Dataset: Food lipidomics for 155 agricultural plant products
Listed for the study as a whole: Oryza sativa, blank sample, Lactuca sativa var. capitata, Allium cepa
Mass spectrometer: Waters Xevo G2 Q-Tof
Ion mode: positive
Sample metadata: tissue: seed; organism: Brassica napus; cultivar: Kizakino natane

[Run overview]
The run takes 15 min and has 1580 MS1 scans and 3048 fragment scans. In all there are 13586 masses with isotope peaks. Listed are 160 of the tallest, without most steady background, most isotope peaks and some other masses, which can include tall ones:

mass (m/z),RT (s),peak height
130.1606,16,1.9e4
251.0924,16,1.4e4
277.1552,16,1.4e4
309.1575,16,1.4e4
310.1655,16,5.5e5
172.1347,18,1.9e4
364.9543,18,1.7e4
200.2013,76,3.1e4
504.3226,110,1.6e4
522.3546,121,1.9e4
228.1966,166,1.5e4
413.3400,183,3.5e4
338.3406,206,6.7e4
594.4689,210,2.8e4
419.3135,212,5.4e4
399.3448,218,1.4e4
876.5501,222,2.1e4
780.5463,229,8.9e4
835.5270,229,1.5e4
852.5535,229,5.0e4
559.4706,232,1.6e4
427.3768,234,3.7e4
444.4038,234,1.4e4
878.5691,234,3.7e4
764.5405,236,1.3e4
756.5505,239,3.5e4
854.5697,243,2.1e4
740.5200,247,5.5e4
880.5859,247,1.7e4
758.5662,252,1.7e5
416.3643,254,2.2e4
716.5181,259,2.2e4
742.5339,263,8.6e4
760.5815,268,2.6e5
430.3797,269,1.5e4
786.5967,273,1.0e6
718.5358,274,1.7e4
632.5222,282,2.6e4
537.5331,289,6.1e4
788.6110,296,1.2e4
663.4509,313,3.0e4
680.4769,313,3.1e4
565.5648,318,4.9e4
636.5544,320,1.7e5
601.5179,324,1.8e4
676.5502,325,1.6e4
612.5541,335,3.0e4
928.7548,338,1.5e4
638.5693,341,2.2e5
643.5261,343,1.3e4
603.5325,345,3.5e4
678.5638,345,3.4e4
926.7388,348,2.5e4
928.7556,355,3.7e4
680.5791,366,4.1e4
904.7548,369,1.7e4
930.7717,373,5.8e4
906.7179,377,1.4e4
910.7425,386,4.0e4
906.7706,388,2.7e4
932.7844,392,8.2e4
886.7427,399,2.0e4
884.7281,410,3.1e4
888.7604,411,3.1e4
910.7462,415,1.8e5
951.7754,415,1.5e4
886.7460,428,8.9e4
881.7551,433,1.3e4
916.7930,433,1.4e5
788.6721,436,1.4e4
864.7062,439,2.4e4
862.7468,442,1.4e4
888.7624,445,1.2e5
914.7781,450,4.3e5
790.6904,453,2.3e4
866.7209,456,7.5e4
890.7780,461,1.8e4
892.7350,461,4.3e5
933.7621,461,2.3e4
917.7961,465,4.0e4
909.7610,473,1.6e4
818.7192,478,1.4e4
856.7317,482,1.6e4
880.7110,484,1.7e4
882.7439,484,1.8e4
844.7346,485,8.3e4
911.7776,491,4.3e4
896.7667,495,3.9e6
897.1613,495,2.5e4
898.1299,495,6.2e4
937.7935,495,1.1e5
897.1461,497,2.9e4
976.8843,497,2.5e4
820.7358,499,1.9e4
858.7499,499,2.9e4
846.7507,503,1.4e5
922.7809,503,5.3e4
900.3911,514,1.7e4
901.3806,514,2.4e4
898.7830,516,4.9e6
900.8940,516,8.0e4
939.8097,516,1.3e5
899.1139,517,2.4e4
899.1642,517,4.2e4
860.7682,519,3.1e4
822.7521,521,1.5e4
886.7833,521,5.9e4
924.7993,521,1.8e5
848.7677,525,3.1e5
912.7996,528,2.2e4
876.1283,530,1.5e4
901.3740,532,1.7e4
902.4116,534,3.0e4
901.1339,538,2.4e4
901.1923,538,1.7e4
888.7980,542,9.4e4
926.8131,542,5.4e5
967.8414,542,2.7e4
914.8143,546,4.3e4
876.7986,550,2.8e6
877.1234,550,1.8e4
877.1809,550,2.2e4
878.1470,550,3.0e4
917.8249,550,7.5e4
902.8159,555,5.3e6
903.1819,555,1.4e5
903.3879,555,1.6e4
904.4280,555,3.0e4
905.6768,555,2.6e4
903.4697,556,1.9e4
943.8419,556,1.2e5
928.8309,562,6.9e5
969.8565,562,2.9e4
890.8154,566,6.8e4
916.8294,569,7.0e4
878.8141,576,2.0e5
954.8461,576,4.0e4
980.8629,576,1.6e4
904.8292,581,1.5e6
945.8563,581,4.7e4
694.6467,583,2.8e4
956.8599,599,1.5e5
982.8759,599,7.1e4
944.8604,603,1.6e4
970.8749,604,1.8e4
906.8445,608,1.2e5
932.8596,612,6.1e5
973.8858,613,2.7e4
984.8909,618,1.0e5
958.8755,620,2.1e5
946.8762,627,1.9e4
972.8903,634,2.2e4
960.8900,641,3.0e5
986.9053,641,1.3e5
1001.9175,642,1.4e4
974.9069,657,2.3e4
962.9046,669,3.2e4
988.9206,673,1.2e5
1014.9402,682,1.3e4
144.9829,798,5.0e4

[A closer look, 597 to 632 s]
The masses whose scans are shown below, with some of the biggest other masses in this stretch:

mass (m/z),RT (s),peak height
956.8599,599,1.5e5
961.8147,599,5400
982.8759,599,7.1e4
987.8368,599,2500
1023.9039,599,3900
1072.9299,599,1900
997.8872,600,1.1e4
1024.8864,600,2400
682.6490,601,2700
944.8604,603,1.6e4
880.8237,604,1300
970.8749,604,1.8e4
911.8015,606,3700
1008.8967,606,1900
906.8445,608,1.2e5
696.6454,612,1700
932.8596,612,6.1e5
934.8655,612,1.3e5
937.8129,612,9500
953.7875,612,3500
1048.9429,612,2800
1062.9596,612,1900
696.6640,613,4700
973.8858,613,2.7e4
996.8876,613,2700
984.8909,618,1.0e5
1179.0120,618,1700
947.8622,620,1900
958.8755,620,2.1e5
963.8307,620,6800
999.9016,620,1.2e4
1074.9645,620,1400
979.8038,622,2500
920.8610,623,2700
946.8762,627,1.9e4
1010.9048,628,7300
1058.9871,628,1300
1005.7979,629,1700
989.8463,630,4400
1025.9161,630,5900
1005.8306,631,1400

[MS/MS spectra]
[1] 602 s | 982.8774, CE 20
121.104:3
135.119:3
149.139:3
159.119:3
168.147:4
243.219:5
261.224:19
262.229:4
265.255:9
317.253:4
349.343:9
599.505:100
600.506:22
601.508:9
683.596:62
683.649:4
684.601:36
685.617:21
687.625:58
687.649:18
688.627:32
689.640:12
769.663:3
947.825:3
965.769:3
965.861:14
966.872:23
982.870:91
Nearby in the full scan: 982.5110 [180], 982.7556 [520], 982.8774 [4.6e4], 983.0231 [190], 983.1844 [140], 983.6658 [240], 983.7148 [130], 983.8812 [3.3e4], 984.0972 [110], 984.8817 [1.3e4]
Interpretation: Peaks explained: 687.625 C45H83O4+, 683.596 C45H79O4+, 599.505 C39H67O4+. Formula only (level 4): ion C63H116NO6+; adduct uncertain.

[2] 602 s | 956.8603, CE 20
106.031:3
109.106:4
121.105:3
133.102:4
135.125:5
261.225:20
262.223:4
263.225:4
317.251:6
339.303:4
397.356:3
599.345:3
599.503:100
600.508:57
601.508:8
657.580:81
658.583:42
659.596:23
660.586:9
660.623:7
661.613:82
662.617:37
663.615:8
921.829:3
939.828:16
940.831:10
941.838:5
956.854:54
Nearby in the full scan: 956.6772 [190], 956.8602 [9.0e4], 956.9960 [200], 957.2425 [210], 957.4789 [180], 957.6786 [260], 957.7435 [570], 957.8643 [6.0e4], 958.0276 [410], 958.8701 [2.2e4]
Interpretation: [M+NH4]+ of TG 58:4, C61H110O6 (rule-based lipid annotation).

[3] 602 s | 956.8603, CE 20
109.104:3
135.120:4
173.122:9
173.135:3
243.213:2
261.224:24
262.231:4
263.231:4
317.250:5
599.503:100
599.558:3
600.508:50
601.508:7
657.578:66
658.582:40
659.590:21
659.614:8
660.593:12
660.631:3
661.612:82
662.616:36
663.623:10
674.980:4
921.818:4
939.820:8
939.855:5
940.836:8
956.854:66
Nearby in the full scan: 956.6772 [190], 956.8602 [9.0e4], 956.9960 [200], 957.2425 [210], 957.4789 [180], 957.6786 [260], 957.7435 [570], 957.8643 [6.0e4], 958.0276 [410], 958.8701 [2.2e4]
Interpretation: Assigned ions: 940.836 C60H110NO6+, 661.612 C43H81O4+, 660.593 C42H78NO4+, 657.578 C43H77O4+, 599.503 C39H67O4+. Lipid: TG 58:4 (C61H110O6, [M+NH4]+).

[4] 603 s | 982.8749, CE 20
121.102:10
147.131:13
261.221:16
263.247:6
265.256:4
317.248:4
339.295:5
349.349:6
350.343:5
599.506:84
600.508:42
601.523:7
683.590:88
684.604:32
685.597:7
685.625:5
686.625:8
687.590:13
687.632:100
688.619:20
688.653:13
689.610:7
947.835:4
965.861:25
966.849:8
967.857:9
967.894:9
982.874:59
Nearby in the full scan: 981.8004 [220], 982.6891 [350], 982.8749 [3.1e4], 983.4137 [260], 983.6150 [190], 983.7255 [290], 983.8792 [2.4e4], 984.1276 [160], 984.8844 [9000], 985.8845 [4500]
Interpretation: Best ion formula, uncertain: C63H116NO6+.

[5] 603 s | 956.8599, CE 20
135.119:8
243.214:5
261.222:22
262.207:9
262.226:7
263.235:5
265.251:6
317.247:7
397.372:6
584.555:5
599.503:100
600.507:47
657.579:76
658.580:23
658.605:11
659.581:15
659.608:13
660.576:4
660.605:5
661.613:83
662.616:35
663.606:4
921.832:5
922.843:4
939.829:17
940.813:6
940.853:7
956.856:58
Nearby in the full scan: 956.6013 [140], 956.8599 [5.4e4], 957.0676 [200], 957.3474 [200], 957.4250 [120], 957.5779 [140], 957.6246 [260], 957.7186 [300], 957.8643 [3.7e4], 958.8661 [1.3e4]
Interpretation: Assigned ions: 661.613 C43H81O4+, 657.579 C43H77O4+, 599.503 C39H67O4+, 317.247 C21H33O2+, 265.251 C18H33O+, 261.222 C18H29O+. Formula only (level 4): ion C61H114NO6+; adduct uncertain.

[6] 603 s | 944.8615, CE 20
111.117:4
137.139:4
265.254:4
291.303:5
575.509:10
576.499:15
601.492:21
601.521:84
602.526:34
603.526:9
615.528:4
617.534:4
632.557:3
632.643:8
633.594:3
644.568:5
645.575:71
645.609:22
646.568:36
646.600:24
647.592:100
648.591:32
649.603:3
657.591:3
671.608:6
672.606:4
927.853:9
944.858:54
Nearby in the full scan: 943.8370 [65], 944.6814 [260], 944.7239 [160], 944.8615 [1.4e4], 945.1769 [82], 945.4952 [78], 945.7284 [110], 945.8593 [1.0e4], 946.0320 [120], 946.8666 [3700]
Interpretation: Ion formula C60H114NO6+; adduct and structure open. This scan alone may not settle the call.

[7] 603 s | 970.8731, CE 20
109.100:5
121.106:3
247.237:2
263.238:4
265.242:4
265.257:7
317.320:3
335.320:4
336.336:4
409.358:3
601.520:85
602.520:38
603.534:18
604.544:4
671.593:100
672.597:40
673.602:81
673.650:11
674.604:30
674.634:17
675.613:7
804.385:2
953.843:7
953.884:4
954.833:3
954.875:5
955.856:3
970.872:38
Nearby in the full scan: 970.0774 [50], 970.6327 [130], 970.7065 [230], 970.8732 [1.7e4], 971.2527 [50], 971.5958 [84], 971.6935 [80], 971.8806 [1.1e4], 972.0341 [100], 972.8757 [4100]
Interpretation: Ion formula C62H116NO6+; adduct and structure open. This scan alone may not settle the call.

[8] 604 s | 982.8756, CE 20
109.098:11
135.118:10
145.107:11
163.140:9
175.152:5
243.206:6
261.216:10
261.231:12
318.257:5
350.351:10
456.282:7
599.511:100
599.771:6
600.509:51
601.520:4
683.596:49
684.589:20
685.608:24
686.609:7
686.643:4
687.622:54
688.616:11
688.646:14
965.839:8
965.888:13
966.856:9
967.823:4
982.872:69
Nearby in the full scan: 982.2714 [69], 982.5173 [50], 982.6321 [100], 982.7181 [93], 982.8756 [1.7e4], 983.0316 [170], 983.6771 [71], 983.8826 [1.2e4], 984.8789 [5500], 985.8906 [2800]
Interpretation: Assigned product ions: 688.646 C41H86NO6+, 686.643 C45H84NO3+, 684.589 C44H78NO4+, 683.596 C45H79O4+, 601.520 C39H69O4+. The ion is best explained as C63H116NO6+.

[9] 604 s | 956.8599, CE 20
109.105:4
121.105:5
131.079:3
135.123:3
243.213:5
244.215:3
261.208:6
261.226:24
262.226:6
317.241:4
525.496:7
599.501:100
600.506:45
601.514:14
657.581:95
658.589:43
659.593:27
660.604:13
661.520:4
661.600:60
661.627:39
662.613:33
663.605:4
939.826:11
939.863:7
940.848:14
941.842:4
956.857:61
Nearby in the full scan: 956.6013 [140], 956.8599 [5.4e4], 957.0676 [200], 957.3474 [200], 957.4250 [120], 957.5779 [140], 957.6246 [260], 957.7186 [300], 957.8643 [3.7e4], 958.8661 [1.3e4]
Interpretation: Fragment formulas: 657.581 C43H77O4+, 599.501 C39H67O4+, 261.208 C14H29O4+. The ion is best explained as C61H114NO6+.

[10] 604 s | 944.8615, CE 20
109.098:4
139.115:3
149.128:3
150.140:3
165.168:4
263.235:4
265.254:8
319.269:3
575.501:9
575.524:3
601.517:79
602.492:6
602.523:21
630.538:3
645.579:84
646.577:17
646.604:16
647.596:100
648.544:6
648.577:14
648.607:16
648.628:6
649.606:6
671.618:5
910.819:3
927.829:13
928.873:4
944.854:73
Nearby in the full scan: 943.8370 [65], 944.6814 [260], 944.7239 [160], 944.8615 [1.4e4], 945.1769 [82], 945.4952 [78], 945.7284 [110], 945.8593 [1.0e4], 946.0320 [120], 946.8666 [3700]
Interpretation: Lipid: TG 57:3 (C60H110O6, [M+NH4]+).

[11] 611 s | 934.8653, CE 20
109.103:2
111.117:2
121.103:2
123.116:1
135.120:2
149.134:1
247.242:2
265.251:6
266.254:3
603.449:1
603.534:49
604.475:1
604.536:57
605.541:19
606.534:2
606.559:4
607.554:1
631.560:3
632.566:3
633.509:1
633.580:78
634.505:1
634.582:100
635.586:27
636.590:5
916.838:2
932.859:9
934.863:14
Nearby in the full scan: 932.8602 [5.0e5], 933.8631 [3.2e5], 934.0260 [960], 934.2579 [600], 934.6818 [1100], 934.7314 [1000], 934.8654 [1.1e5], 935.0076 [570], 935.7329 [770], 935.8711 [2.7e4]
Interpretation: Ion formula C59H114NO6+; adduct and structure open. The selected precursor is its M+2 isotope peak.

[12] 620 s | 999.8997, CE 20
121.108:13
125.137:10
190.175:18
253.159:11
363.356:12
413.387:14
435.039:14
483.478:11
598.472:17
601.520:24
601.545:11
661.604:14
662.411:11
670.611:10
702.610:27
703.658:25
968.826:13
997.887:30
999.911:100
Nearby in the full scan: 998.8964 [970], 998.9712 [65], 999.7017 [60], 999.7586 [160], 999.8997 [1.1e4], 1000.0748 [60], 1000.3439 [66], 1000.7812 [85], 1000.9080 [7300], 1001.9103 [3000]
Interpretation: Ion formula C63H119N2O6+; adduct and structure open. This ion alone may not settle the call.

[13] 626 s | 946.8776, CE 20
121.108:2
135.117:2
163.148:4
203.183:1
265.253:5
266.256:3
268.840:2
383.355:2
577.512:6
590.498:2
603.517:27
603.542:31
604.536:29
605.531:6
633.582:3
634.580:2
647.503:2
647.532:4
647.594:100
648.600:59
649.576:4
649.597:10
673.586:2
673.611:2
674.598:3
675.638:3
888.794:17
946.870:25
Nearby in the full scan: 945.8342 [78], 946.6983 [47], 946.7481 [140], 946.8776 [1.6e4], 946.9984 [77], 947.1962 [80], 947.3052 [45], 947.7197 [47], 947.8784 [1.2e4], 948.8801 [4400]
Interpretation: Ion formula C60H116NO6+; adduct and structure open. This scan alone may not settle the call.

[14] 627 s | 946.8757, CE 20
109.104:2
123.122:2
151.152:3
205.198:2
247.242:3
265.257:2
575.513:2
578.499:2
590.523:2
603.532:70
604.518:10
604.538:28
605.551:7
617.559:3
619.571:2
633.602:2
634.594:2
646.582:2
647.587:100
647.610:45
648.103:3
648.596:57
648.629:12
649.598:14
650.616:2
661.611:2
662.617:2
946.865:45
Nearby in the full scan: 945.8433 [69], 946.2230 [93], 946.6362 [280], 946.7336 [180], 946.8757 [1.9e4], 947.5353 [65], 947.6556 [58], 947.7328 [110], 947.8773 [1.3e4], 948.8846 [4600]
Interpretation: Fragment formulas: 648.629 C42H82NO3+, 648.596 C41H78NO4+, 603.532 C39H71O4+. Ion formula C60H116NO6+; adduct and structure open. Class: Glycerolipids.

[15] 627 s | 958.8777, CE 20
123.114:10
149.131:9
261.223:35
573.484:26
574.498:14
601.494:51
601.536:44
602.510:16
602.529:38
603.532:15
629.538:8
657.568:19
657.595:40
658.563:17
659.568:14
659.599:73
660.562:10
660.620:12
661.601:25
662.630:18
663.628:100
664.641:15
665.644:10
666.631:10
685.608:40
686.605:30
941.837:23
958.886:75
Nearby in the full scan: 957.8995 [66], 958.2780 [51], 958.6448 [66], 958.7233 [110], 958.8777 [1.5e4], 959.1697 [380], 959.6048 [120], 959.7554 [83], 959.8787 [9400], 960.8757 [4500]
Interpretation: Ion formula C61H116NO6+; adduct and structure open. This scan alone may not settle the call.

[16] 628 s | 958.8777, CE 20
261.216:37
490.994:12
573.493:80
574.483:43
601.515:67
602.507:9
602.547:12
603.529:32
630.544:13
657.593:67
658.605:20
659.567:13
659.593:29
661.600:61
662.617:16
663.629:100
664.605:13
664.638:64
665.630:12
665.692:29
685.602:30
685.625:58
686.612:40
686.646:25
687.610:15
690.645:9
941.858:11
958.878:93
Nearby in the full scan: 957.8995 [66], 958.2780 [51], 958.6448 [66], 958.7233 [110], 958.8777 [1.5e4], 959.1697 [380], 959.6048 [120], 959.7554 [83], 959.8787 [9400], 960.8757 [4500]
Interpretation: Fragments: 686.646 C45H84NO3+, 686.612 C44H80NO4+, 665.692 C48H89+, 663.629 C43H83O4+, 630.544 C40H72NO4+, 574.483 C36H64NO4+. Ion formula C61H116NO6+; adduct and structure open. Class: Glycerolipids.

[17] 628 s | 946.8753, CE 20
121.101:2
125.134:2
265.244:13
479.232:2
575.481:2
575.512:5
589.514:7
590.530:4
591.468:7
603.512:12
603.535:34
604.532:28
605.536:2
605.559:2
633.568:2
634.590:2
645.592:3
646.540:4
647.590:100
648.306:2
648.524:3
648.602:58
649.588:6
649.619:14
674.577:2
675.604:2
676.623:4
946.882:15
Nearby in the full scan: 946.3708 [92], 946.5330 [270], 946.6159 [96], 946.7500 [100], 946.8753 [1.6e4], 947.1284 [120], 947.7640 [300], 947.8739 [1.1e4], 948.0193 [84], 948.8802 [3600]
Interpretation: Ion formula C60H116NO6+; adduct and structure open. This scan alone may not settle the call.

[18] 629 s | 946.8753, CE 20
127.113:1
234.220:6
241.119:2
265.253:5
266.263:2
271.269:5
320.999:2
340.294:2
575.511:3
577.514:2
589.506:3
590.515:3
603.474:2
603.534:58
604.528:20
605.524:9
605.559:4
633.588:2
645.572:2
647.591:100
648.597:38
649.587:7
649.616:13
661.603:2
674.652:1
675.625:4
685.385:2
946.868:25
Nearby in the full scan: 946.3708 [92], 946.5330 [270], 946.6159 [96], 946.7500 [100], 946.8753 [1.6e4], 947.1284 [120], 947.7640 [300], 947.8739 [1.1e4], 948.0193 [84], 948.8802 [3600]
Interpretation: Ion formula C60H116NO6+; adduct and structure open. This scan alone may not settle the call.

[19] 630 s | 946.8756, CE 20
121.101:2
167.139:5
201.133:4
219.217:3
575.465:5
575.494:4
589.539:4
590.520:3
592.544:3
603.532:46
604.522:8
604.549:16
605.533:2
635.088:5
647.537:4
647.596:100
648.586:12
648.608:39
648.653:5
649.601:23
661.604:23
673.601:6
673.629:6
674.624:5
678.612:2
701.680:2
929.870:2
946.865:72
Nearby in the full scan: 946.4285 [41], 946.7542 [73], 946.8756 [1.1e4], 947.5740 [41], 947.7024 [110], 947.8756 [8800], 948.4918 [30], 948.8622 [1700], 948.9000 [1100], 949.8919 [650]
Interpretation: Ion formula C60H116NO6+; adduct and structure open. Class: Glycerolipids.

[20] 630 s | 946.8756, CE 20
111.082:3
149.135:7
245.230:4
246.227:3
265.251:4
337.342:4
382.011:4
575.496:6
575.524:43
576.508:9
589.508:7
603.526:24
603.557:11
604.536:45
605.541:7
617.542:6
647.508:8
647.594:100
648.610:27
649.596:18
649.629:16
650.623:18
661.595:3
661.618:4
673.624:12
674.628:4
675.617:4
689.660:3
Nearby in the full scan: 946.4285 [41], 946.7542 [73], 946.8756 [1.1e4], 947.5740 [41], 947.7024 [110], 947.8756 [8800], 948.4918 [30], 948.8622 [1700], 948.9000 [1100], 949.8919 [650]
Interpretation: Ion formula C60H116NO6+; adduct and structure open. Class: Glycerolipids.

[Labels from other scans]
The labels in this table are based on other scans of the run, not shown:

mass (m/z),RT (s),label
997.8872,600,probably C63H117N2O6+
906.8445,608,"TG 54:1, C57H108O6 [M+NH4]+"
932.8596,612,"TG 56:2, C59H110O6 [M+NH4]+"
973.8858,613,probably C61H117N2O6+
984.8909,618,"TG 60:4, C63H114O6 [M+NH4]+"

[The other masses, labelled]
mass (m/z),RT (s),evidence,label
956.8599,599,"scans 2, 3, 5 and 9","TG 58:4, C61H110O6 [M+NH4]+"
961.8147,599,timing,probably [M+Na]+ of the molecule that gives 956.8599 (TG 58:4)
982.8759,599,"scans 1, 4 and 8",C63H116NO6+
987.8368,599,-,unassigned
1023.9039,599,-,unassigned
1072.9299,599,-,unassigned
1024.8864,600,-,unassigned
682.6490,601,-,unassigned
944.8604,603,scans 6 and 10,"TG 57:3, C60H110O6 [M+NH4]+"
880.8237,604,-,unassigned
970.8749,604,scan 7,probably C62H116NO6+
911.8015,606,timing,probably [M+Na]+ of the molecule that gives 906.8445 (TG 54:1)
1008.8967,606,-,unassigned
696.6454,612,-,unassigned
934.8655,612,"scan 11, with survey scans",probably an isotope peak of 932.8596
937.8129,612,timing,probably [M+Na]+ of the molecule that gives 932.8596 (TG 56:2)
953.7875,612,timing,probably [M+K]+ of the molecule that gives 932.8596 (TG 56:2)
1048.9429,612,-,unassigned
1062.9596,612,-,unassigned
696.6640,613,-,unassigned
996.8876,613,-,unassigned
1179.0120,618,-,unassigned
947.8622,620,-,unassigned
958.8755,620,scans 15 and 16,"probably C61H116NO6+, which with 963.8307 and 979.8038 fits [M+NH4]+ of C61H112O6"
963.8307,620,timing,probably [M+Na]+ of the molecule that gives 958.8755 (C61H112O6)
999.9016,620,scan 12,probably C63H119N2O6+
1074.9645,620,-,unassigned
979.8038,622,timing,probably [M+K]+ of the molecule that gives 958.8755 (C61H112O6)
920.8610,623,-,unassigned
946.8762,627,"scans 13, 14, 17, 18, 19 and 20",probably C60H116NO6+
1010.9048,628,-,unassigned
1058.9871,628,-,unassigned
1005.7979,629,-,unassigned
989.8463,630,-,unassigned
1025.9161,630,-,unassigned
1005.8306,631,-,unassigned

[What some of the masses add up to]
- At 599 s, 2 masses probably come from one molecule, TG 58:4 (C61H110O6): 956.8599 [M+NH4]+ and 961.8147 [M+Na]+.
- At 608 s, 2 masses probably come from one molecule, TG 54:1 (C57H108O6): 906.8445 [M+NH4]+ and 911.8015 [M+Na]+.
- At 612 s, 3 masses probably come from one molecule, TG 56:2 (C59H110O6): 932.8596 [M+NH4]+, 937.8129 [M+Na]+ and 953.7875 [M+K]+.
- At 620 s, 3 masses probably come from one molecule, C61H112O6: 958.8755 [M+NH4]+, 963.8307 [M+Na]+ and 979.8038 [M+K]+.